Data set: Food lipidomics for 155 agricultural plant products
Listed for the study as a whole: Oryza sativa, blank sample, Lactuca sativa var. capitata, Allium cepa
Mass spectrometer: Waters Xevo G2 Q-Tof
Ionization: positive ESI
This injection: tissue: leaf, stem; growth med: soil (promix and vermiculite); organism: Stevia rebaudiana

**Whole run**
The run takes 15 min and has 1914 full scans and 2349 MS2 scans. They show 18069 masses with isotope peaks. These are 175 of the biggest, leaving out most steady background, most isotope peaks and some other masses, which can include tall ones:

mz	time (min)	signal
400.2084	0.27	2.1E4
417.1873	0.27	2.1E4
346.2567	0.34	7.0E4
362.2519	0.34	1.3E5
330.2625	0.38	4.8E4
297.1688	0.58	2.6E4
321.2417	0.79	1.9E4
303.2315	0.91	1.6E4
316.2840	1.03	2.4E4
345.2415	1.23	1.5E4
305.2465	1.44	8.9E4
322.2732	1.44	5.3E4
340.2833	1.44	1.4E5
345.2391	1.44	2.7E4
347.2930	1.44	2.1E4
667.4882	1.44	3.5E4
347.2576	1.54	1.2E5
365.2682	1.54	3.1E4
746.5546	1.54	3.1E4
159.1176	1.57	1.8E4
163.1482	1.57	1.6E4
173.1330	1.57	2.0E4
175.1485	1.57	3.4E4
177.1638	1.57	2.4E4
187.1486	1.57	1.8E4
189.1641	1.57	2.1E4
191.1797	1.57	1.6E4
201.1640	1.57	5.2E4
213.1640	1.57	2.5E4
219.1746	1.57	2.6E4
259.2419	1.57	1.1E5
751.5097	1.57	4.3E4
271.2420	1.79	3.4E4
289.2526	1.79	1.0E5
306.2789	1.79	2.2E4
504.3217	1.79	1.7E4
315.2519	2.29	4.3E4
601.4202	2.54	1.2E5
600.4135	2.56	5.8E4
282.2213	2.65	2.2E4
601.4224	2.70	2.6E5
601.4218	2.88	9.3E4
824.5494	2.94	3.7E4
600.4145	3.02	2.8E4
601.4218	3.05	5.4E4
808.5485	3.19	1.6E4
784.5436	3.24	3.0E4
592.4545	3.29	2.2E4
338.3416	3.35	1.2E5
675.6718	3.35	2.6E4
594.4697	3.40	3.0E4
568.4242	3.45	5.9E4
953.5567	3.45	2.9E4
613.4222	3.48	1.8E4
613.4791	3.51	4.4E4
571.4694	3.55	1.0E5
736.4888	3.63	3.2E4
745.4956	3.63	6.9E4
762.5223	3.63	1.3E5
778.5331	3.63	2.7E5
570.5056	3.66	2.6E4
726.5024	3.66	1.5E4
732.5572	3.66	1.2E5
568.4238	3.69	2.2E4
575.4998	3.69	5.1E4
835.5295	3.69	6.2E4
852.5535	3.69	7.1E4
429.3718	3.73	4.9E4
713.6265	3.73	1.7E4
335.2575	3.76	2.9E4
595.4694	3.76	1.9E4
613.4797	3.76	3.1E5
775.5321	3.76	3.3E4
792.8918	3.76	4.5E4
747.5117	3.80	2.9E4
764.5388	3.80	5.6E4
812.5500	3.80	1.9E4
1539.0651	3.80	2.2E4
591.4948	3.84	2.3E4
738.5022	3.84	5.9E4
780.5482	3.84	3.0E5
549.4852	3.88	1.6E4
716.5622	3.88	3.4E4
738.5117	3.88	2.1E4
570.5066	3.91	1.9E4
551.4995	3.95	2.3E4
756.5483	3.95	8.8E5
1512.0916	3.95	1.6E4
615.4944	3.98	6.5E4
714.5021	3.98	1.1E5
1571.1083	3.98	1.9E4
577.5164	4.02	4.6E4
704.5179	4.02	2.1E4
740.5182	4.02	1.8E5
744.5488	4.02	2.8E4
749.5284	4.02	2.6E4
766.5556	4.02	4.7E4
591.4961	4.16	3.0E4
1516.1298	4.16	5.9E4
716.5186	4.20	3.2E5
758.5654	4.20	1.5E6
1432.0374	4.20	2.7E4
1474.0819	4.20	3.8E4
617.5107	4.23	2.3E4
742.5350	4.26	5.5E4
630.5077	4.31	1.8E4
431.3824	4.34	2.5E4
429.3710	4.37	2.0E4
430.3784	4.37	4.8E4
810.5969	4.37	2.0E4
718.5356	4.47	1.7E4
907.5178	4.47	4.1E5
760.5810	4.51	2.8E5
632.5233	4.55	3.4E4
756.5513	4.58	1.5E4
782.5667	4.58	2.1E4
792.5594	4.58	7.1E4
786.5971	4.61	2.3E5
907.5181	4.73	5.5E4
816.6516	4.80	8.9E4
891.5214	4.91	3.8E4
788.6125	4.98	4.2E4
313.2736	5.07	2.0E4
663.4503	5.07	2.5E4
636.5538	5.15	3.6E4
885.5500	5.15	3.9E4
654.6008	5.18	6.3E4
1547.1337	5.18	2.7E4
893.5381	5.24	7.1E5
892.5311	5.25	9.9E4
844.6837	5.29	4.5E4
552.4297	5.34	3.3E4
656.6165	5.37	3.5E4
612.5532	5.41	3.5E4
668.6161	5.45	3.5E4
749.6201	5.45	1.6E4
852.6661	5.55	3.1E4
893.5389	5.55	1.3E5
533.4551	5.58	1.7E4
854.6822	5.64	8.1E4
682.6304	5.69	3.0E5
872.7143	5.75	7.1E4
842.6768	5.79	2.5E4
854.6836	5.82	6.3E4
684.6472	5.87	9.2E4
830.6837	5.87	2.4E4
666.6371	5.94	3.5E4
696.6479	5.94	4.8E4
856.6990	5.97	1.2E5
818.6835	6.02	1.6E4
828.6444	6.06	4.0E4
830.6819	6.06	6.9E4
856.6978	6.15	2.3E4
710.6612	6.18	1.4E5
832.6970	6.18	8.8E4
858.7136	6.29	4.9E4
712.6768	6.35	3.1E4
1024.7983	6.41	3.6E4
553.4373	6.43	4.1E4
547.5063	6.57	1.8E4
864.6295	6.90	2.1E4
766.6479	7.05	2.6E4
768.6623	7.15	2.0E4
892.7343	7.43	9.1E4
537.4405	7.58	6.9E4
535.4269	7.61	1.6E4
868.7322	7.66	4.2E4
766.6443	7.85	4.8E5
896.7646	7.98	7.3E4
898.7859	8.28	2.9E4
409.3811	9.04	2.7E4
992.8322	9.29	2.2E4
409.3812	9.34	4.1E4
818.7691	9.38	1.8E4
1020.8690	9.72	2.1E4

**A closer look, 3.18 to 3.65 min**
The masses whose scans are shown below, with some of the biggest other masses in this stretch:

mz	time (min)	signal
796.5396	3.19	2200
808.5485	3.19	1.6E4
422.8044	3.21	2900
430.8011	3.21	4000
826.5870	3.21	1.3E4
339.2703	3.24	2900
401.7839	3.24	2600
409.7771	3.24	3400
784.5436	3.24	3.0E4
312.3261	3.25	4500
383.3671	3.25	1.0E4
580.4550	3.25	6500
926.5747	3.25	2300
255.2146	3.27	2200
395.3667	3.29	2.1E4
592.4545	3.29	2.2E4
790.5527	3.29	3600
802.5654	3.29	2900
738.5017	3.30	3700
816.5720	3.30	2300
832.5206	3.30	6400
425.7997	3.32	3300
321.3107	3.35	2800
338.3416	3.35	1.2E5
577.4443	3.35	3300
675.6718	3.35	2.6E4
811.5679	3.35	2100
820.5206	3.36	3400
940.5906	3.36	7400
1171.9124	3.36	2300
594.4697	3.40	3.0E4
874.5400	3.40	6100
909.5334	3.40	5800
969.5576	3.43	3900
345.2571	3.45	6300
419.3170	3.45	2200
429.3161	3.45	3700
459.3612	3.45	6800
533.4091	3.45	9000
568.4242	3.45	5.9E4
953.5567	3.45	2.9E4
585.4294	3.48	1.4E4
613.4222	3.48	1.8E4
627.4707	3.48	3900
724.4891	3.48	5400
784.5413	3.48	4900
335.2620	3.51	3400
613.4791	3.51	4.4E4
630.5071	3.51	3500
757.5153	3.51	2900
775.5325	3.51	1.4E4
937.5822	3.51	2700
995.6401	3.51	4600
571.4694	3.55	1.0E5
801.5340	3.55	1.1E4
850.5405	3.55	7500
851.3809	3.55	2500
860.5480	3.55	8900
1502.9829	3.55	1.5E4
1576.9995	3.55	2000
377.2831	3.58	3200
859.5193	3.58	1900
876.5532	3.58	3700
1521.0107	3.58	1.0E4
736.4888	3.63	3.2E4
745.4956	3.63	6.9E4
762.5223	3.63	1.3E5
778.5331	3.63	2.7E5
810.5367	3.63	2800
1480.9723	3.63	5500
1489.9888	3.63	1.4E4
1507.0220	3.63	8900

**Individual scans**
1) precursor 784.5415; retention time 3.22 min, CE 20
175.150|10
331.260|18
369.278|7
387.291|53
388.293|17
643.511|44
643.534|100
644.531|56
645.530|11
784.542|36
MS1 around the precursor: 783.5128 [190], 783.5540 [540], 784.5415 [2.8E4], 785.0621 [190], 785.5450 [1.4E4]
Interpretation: Ion formula probably C43H79NO9P+.
Annotated peaks:
- 175.150 C13H19+
- 331.260 C22H35O2+
- 387.291 C25H39O3+
- 643.534 C41H71O5+ loss of C2H8NO4P
- 784.542 precursor

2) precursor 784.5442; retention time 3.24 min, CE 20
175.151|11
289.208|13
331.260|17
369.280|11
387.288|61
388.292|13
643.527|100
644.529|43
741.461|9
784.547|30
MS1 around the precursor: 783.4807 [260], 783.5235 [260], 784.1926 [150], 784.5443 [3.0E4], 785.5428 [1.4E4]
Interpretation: Ion formula probably C43H79NO9P+.
Annotated peaks:
- 331.260 C22H35O2+
- 387.288 C25H39O3+
- 643.527 C41H71O5+ loss of C2H8NO4P
- 784.547 precursor

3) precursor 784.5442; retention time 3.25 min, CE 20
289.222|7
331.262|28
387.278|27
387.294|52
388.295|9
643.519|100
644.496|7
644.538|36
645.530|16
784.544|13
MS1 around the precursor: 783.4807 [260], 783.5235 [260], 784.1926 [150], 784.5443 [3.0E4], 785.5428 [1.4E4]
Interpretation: C43H79NO9P+; most likely C43H78NO9P as [M+H]+. No structure assigned.
Annotated peaks:
- 331.262 C22H35O2+
- 644.538 C37H75NO5P+ loss of C6H4O4
- 784.544 precursor

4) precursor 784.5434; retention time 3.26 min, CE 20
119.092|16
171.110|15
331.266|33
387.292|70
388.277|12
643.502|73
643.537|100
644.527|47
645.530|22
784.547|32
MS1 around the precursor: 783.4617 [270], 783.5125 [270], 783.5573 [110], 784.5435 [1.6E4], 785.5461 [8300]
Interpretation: Ion formula probably C43H79NO9P+. A better scan would help confirm this.

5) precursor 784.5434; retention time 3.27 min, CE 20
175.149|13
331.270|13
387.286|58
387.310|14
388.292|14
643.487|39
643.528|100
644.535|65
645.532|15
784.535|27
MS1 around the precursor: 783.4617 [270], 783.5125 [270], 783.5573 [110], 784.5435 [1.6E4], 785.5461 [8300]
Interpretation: Ion formula probably C43H79NO9P+.
Annotated peaks:
- 175.149 C13H19+
- 387.286 C25H39O3+
- 387.310 C22H43O5+
- 643.528 C41H71O5+ loss of C2H8NO4P
- 644.535 C37H75NO5P+ loss of C6H4O4

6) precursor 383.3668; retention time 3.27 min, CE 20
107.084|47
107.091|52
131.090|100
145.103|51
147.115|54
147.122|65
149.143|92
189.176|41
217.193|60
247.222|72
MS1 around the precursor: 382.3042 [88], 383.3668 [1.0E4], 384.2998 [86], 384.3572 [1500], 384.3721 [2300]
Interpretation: Ion formula probably C28H47+. A better scan would help confirm this. Some main peaks are unassigned, so the spectrum may be mixed.

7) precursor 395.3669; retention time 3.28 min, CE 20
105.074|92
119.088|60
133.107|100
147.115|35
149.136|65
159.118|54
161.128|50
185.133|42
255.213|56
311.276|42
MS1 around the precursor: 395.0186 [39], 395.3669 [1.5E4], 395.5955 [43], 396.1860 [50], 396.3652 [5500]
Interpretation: Ion formula probably C29H47+. A better scan would help confirm this. Some main peaks are unassigned, so the spectrum may be mixed.

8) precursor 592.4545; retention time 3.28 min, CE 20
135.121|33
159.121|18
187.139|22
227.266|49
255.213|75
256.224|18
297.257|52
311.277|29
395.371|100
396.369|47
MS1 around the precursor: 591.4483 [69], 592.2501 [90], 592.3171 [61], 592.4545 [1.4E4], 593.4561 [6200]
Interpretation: [M+NH4]+ of C35H58O6; a weak lead is Stigmasterol glucoside, CCC(C=CC(C)C1CCC2C3CC=C4CC(OC5OC(CO)C(O)C(O)C5O)CCC4(C)C3CCC12C)C(C)C or something close to it.
Annotated peaks:
- 255.213 C19H27+
- 297.257 C22H33+
- 311.277 C23H35+
- 395.371 C29H47+ loss of C6H15NO6
Ranked candidates for C35H58O6 [M+NH4]+:
- Stigmasterol glucoside, CCC(C=CC(C)C1CCC2C3CC=C4CC(OC5OC(CO)C(O)C(O)C5O)CCC4(C)C3CCC12C)C(C)C: 0.35
- Clerosterol glucoside, C=C(C)C(CC)CCC(C)C1CCC2C3CC=C4CC(OC5OC(CO)C(O)C(O)C5O)CCC4(C)C3CCC12C: 0.08
- alpha-Spinasterol glucoside, CCC(C=CC(C)C1CCC2C3=CCC4CC(OC5OC(CO)C(O)C(O)C5O)CCC4(C)C3CCC21C)C(C)C: 0.06
- CCC(C=CC(C)C1CCC2C3CCC4=CC(OC5OC(CO)C(O)C(O)C5O)CCC4(C)C3CCC12C)C(C)C: 0.04
- not listed: 0.47

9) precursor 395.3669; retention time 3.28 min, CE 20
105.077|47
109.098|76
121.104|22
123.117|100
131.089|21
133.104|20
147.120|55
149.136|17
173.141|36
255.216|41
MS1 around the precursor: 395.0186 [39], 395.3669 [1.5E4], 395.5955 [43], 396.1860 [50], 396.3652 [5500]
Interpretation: Ion formula probably C29H47+. Possibly formed in the source. Some main peaks are unassigned, so the spectrum may be mixed.

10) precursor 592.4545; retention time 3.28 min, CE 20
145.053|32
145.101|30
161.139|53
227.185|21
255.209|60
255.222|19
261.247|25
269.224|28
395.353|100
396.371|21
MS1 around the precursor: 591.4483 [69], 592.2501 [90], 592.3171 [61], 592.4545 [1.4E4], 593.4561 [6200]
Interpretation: Ion formula probably C35H62NO6+. A better scan would help confirm this.
Annotated peaks:
- 145.101 C11H13+
- 255.209 C19H27+
- 269.224 C20H29+
- 395.353 C25H47O3+ loss of C10H15NO3

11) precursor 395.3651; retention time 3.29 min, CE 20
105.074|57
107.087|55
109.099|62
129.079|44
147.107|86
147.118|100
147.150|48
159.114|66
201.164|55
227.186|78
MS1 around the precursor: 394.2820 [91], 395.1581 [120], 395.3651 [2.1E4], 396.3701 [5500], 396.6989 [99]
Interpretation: Ion formula probably C29H47+. Possibly formed in the source. Some main peaks are unassigned, so the spectrum may be mixed.

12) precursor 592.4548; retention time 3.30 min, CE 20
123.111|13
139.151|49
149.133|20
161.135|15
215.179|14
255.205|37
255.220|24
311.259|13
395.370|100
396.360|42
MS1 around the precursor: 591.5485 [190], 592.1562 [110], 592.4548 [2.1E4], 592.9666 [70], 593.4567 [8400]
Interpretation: Ion formula probably C35H62NO6+. Likely class: Steroids and steroid derivatives.
Annotated peaks:
- 149.133 C11H17+
- 215.179 C16H23+
- 311.259 C19H35O3+
- 395.370 C29H47+ loss of C6H15NO6
- 396.360 C28H46N+ loss of C7H16O6

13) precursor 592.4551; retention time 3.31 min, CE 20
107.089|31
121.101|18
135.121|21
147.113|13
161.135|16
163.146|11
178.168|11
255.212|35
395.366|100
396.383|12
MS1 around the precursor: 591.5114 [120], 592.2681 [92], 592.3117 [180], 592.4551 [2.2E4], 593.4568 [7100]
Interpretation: Likely Stigmasterol glucoside, CCC(C=CC(C)C1CCC2C3CC=C4CC(OC5OC(CO)C(O)C(O)C5O)CCC4(C)C3CCC12C)C(C)C or a close isomer (C35H58O6, [M+NH4]+). Likely class: Steroids and steroid derivatives.
Annotated peaks:
- 255.212 C19H27+
- 395.366 C29H47+ loss of C6H15NO6
- 396.383 C25H50NO2+ loss of C10H12O4
Ranked candidates for C35H58O6 [M+NH4]+:
- Stigmasterol glucoside, CCC(C=CC(C)C1CCC2C3CC=C4CC(OC5OC(CO)C(O)C(O)C5O)CCC4(C)C3CCC12C)C(C)C: 0.35
- Clerosterol glucoside, C=C(C)C(CC)CCC(C)C1CCC2C3CC=C4CC(OC5OC(CO)C(O)C(O)C5O)CCC4(C)C3CCC12C: 0.07
- CCC(C=CC(C)C1CCC2C3CCC4=CC(OC5OC(CO)C(O)C(O)C5O)CCC4(C)C3CCC12C)C(C)C: 0.06
- C=C(CCC(CC)C(C)C)C1CCC2C3CC=C4CC(OC5OC(CO)C(O)C(O)C5O)CCC4(C)C3CCC12C: 0.06
- not listed: 0.46

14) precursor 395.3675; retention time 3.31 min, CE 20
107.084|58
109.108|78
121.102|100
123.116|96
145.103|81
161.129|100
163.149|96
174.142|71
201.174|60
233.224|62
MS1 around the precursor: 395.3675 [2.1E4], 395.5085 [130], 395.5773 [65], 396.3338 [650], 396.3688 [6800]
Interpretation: Appears at about the same time as scan 13, which has this ion among its fragments, so it may be a piece broken off in the ion source. Going by this scan only: Ion formula probably C29H47+. Possibly formed in the source. Some main peaks are unassigned, so the spectrum may be mixed.

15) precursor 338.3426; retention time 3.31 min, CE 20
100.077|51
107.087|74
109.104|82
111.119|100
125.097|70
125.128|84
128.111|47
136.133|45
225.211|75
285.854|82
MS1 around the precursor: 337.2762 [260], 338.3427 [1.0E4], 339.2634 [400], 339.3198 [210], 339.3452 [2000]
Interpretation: Composition C22H44NO+; not identified further. A better scan would help confirm this. Some main peaks are unassigned, so the spectrum may be mixed.

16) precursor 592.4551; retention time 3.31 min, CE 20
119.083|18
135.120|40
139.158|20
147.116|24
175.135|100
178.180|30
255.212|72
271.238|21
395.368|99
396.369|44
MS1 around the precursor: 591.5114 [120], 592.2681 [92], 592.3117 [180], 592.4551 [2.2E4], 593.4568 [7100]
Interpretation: Ion formula probably C35H62NO6+.
Annotated peaks:
- 147.116 C11H15+
- 175.135 C9H19O3+
- 255.212 C19H27+
- 395.368 C29H47+ loss of C6H15NO6
Ranked candidates for C35H58O6 [M+NH4]+:
- Stigmasterol glucoside, CCC(C=CC(C)C1CCC2C3CC=C4CC(OC5OC(CO)C(O)C(O)C5O)CCC4(C)C3CCC12C)C(C)C: 0.26
- Clerosterol glucoside, C=C(C)C(CC)CCC(C)C1CCC2C3CC=C4CC(OC5OC(CO)C(O)C(O)C5O)CCC4(C)C3CCC12C: 0.05
- not listed: 0.69

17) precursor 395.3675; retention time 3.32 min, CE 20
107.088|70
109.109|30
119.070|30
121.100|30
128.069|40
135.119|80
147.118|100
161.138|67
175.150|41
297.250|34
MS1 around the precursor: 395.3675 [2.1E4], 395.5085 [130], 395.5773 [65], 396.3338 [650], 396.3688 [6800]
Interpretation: Appears at about the same time as scan 13, whose fragments include this mass, so it may be a piece broken off in the ion source. Going by this scan only: Ion formula probably C29H47+. A better scan would help confirm this. Some main peaks are unassigned, so the spectrum may be mixed.

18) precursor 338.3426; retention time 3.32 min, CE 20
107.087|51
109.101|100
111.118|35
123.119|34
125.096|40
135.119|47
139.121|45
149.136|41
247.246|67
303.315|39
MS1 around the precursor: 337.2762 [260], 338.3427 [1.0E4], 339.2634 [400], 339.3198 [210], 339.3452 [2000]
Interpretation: Ion formula probably C22H44NO+. Some main peaks are unassigned, so the spectrum may be mixed.

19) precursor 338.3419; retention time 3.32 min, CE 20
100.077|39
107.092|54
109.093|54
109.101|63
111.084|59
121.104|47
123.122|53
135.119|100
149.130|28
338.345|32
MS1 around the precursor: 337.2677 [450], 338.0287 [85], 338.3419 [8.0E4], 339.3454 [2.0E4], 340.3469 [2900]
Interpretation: Ion formula probably C22H44NO+. Some main peaks are unassigned, so the spectrum may be mixed.

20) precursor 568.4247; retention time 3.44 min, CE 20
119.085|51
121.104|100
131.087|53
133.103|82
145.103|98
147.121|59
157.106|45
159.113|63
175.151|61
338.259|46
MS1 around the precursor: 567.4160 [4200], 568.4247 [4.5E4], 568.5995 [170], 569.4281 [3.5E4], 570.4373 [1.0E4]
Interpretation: Ion formula probably C40H55O2+. The selected precursor is its M+1 isotope peak.

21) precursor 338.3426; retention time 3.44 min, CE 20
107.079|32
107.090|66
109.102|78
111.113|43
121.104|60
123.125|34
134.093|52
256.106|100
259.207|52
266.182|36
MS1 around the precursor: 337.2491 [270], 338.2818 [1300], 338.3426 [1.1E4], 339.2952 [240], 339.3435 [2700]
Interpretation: Composition C22H44NO+; not identified further. A better scan would help confirm this. Some main peaks are unassigned, so the spectrum may be mixed.

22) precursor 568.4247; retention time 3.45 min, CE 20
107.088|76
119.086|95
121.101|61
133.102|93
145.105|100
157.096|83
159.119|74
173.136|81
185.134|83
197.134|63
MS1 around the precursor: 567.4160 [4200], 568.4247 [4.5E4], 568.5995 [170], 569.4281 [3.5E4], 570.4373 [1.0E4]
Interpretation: Ion formula probably C40H55O2+. The selected precursor is its M+1 isotope peak.

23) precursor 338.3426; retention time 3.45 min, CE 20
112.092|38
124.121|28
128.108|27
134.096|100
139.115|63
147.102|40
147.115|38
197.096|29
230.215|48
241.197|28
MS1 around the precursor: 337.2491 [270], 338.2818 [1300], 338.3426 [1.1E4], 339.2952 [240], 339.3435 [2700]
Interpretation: Ion formula probably C22H44NO+. A better scan would help confirm this. Some main peaks are unassigned, so the spectrum may be mixed.

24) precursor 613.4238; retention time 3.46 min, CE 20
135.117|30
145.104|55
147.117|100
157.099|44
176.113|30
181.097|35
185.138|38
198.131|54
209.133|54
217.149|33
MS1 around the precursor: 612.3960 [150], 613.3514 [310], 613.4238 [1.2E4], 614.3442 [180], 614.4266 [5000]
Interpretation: Ion formula probably C41H57O4+. Some main peaks are unassigned, so the spectrum may be mixed.

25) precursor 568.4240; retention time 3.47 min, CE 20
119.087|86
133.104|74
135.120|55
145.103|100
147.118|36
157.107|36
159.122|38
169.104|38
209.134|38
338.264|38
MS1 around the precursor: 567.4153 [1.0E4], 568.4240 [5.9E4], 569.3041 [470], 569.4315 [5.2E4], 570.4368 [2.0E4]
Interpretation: Ion formula probably C40H55O2+. The selected precursor is its M+1 isotope peak.

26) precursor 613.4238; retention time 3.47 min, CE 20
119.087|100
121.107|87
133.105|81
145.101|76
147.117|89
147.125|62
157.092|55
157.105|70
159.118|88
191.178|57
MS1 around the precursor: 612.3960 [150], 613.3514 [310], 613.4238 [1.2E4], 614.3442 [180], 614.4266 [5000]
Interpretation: Ion formula probably C41H57O4+. Some main peaks are unassigned, so the spectrum may be mixed.

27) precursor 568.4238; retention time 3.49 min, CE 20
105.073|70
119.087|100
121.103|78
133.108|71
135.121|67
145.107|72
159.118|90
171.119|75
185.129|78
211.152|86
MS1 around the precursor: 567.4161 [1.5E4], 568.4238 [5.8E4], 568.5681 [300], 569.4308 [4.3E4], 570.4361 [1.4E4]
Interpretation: Ion formula probably C40H55O2+. The selected precursor is its M+1 isotope peak.

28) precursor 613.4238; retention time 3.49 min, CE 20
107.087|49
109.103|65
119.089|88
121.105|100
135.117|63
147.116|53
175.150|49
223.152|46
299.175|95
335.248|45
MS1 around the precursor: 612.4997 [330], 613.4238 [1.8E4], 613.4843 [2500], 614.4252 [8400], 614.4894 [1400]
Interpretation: Ion formula probably C41H57O4+. A better scan would help confirm this. Some main peaks are unassigned, so the spectrum may be mixed.

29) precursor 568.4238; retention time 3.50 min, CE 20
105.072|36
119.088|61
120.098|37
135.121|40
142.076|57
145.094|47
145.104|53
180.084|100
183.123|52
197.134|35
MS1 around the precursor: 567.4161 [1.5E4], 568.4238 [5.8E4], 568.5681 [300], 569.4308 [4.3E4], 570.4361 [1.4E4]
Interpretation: Ion formula probably C40H55O2+. The selected precursor is its M+1 isotope peak.

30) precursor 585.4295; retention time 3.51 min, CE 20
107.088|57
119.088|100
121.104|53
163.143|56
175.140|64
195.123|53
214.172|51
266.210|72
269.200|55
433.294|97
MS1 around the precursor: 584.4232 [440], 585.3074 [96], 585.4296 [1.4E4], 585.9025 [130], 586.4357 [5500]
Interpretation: No annotation.

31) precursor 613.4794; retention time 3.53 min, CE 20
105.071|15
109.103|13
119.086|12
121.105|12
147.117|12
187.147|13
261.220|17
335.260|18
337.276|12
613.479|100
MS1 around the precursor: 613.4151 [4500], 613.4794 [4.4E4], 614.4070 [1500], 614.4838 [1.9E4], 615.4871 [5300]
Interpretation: C39H65O5+; most likely C39H64O5 as [M+H]+. No structure assigned.
Annotated peaks:
- 105.071 C8H9+
- 119.086 C9H11+
- 147.117 C11H15+
- 187.147 C14H19+
- 261.220 C18H29O+
- 335.260 C21H35O3+
- 337.276 C21H37O3+
- 613.479 precursor

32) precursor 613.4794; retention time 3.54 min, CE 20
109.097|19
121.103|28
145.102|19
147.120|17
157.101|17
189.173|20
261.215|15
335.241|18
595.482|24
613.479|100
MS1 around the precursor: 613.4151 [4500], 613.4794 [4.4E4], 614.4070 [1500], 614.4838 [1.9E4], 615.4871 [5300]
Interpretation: Composition C39H65O5+; not identified further. A better scan would help confirm this.

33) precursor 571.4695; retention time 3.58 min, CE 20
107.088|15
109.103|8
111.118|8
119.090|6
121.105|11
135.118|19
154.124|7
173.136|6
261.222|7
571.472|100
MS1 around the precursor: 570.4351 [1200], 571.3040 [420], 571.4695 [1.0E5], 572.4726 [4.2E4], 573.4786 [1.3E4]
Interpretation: Ion formula probably C37H63O4+. A better scan would help confirm this.

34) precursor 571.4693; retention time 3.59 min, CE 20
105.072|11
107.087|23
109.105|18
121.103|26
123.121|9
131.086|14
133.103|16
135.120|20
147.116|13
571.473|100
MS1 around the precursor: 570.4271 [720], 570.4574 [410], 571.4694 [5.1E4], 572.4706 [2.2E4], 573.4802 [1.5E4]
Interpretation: Ion formula probably C37H63O4+. A better scan would help confirm this.

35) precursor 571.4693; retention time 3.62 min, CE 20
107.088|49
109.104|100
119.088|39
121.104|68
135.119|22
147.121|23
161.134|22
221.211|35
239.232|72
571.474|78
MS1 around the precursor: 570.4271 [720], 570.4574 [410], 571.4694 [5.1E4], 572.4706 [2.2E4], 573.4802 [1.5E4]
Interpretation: Ion formula probably C37H63O4+. A better scan would help confirm this. Some main peaks are unassigned, so the spectrum may be mixed.

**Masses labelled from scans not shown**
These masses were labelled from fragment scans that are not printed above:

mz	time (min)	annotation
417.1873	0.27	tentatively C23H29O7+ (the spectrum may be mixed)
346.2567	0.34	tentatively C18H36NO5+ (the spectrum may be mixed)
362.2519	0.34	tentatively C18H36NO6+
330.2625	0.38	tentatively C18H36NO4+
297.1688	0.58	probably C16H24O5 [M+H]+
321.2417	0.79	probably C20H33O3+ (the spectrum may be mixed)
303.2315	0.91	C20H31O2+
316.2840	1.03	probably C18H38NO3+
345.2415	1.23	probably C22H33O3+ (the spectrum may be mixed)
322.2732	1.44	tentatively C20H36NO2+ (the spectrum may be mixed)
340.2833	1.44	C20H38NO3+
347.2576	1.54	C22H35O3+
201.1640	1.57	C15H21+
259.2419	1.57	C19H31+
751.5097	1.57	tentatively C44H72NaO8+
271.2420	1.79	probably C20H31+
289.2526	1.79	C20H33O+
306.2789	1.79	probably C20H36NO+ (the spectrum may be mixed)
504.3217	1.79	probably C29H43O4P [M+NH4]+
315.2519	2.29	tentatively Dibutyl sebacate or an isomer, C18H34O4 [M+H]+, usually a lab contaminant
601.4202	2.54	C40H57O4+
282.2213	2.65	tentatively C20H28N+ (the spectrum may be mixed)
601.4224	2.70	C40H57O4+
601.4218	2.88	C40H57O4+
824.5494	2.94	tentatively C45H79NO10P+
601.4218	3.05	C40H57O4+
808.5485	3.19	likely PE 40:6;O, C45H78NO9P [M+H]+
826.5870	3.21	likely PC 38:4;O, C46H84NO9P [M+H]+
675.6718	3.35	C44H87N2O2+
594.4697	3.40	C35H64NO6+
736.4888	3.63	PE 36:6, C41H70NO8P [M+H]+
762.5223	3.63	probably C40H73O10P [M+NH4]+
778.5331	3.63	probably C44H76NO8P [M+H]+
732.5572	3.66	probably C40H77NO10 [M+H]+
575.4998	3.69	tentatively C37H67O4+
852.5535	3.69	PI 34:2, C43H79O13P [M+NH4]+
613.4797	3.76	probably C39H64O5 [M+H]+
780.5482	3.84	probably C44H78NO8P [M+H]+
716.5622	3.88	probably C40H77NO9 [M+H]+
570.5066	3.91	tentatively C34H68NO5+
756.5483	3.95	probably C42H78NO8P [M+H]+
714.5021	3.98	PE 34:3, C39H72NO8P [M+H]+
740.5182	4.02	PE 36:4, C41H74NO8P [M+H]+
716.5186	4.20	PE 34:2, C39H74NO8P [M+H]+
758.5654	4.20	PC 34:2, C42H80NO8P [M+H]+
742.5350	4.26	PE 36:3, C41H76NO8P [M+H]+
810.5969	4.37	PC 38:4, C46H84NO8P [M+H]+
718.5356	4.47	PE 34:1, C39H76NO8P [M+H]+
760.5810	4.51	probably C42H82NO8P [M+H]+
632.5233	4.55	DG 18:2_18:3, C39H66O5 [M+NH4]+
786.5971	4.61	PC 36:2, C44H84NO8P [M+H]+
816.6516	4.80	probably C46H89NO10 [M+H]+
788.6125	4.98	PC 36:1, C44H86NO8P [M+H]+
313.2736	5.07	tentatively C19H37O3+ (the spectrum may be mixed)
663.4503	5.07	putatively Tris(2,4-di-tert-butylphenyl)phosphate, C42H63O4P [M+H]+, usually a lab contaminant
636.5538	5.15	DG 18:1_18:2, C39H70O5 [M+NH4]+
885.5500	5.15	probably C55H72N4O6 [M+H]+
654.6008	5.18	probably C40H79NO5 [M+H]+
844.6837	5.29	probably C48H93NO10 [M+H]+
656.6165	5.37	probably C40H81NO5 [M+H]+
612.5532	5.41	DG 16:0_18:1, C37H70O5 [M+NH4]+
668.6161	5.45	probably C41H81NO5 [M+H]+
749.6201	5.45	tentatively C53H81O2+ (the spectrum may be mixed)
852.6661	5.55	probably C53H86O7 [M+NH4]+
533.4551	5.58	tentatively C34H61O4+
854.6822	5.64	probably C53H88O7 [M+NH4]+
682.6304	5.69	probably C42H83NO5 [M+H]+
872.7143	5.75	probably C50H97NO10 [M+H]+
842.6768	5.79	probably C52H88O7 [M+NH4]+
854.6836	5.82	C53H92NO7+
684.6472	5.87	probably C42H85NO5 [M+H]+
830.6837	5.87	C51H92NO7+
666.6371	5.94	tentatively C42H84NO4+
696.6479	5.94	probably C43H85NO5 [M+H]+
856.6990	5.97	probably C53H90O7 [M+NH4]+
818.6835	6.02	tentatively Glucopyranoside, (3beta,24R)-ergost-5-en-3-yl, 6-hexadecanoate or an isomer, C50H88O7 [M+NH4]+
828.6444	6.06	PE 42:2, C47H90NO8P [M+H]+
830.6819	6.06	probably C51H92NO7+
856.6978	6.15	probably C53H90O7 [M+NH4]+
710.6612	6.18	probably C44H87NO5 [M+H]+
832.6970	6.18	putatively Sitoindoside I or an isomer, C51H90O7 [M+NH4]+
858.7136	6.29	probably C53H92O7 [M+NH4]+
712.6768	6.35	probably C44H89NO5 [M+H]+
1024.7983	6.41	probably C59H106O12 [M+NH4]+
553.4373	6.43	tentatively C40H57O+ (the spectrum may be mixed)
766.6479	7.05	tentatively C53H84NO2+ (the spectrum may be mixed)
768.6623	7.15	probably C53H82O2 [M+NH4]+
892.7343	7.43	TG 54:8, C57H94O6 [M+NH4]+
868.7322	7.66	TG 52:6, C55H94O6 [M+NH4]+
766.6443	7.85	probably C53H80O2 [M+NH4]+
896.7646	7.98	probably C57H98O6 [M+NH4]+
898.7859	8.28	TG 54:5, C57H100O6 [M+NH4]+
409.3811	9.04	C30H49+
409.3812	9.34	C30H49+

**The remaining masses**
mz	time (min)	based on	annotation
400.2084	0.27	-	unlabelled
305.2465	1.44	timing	probably [M+H-H2O]+ of the molecule that gives 340.2833 (C20H34O3)
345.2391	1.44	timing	probably [M+Na]+ of the molecule that gives 340.2833 (C20H34O3)
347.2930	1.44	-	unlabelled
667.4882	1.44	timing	probably [2M+Na]+ of the molecule that gives 340.2833 (C20H34O3)
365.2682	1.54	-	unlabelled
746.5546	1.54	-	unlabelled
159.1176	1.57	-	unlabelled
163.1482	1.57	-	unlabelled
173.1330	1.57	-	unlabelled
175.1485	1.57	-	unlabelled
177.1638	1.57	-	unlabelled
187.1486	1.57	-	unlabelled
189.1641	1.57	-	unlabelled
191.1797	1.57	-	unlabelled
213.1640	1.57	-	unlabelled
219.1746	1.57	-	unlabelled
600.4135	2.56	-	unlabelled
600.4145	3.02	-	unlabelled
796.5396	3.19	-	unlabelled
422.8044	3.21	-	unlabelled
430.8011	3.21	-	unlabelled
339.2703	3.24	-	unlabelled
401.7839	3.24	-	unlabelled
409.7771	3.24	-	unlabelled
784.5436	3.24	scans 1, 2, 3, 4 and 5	probably C43H78NO9P [M+H]+
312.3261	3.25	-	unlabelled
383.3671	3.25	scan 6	tentatively C28H47+ (the spectrum may be mixed)
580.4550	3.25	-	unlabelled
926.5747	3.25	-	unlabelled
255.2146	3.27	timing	probably an in-source fragment of the molecule that gives 592.4545 (likely Stigmasterol glucoside or an isomer)
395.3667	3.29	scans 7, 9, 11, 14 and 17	tentatively C29H47+ (the spectrum may be mixed)
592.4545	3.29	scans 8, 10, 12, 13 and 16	likely Stigmasterol glucoside or an isomer, C35H58O6 [M+NH4]+
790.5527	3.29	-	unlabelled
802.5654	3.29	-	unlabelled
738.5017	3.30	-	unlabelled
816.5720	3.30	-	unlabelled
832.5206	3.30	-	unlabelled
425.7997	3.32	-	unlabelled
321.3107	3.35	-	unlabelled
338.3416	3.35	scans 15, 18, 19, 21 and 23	probably C22H44NO+ (the spectrum may be mixed)
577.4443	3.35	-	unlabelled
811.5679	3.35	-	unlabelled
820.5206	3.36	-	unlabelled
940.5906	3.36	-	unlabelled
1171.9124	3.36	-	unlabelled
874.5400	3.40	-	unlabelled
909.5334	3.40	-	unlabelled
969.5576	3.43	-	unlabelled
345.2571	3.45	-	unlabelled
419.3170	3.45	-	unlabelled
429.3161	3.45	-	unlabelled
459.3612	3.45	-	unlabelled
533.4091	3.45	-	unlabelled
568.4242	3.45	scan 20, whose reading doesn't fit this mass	unlabelled
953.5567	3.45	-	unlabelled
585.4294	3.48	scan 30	unlabelled
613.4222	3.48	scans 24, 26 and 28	tentatively C41H57O4+ (the spectrum may be mixed)
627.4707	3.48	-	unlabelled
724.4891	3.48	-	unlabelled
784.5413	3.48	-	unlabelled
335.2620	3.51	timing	probably an in-source fragment of the molecule that gives 613.4791 (C39H64O5)
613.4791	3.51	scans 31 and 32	probably C39H64O5 [M+H]+
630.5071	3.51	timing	probably [M+NH4]+ of the molecule that gives 613.4791 (C39H64O5)
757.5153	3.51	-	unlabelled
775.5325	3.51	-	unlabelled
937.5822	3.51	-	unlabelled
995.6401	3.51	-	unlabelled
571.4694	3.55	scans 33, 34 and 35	tentatively C37H63O4+
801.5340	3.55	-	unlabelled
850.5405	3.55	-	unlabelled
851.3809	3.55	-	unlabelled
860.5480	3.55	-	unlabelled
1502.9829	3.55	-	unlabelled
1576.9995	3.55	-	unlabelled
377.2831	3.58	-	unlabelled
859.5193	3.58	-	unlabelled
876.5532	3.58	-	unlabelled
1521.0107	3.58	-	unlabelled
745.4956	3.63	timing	probably [M+H]+ of the molecule that gives 762.5223 (C40H73O10P)
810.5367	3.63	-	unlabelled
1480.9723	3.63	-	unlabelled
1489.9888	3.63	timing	probably [2M+H]+ of the molecule that gives 762.5223 (C40H73O10P)
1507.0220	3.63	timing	probably [2M+NH4]+ of the molecule that gives 762.5223 (C40H73O10P)
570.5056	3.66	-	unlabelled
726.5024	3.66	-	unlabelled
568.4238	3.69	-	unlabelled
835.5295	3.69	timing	probably [M+H]+ of the molecule that gives 852.5535 (PI 34:2)
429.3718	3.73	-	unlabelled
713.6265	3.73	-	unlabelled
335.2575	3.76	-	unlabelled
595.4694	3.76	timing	probably [M+H-H2O]+ of the molecule that gives 613.4797 (C39H64O5)
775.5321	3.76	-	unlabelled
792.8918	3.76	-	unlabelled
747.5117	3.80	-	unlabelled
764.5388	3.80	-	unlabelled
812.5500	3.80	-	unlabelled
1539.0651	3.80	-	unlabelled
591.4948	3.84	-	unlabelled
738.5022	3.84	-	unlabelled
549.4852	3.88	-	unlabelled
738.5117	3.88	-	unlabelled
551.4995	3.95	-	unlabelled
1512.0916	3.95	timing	probably [2M+H]+ of the molecule that gives 756.5483 (C42H78NO8P)
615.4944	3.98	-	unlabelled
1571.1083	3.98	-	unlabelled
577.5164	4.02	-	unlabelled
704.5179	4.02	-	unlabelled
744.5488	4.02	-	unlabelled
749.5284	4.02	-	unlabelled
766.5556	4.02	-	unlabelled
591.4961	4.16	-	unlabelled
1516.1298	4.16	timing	probably [2M+H]+ of the molecule that gives 758.5654 (PC 34:2)
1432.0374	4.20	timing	probably [2M+H]+ of the molecule that gives 716.5186 (PE 34:2)
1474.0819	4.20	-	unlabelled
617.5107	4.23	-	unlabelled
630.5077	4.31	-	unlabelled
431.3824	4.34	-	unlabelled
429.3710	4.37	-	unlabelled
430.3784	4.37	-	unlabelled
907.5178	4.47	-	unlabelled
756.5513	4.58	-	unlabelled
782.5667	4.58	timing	probably [M+Na]+ of the molecule that gives 760.5810 (C42H82NO8P)
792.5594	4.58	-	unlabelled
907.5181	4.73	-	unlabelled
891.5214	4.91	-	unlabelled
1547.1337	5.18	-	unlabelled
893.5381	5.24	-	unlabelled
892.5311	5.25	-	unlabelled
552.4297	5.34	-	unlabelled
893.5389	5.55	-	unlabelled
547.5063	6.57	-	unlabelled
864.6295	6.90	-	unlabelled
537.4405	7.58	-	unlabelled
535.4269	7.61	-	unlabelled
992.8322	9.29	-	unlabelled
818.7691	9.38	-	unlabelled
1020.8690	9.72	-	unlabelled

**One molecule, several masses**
- At 1.44 min, 4 masses probably come from one molecule, C20H34O3: 340.2833 [M+NH4]+, 345.2391 [M+Na]+, 305.2465 [M+H-H2O]+ and 667.4882 [2M+Na]+.
- At 3.29 min, 2 masses probably come from one molecule, likely Stigmasterol glucoside or an isomer (C35H58O6): 592.4545 [M+NH4]+ and 255.2146 fragment.
- At 3.51 min, 3 masses probably come from one molecule, C39H64O5: 613.4791 [M+H]+, 630.5071 [M+NH4]+ and 335.2620 fragment.
- At 3.63 min, 4 masses probably come from one molecule, C40H73O10P: 762.5223 [M+NH4]+, 745.4956 [M+H]+, 1489.9888 [2M+H]+ and 1507.0220 [2M+NH4]+.
- At 3.69 min, 2 masses probably come from one molecule, PI 34:2 (C43H79O13P): 852.5535 [M+NH4]+ and 835.5295 [M+H]+.
- At 3.76 min, 2 masses probably come from one molecule, C39H64O5: 613.4797 [M+H]+ and 595.4694 [M+H-H2O]+.
- At 3.95 min, 2 masses probably come from one molecule, C42H78NO8P: 756.5483 [M+H]+ and 1512.0916 [2M+H]+.
- At 4.20 min, 2 masses probably come from one molecule, PC 34:2 (C42H80NO8P): 758.5654 [M+H]+ and 1516.1298 [2M+H]+.
- At 4.20 min, 2 masses probably come from one molecule, PE 34:2 (C39H74NO8P): 716.5186 [M+H]+ and 1432.0374 [2M+H]+.
- At 4.51 min, 2 masses probably come from one molecule, C42H82NO8P: 760.5810 [M+H]+ and 782.5667 [M+Na]+.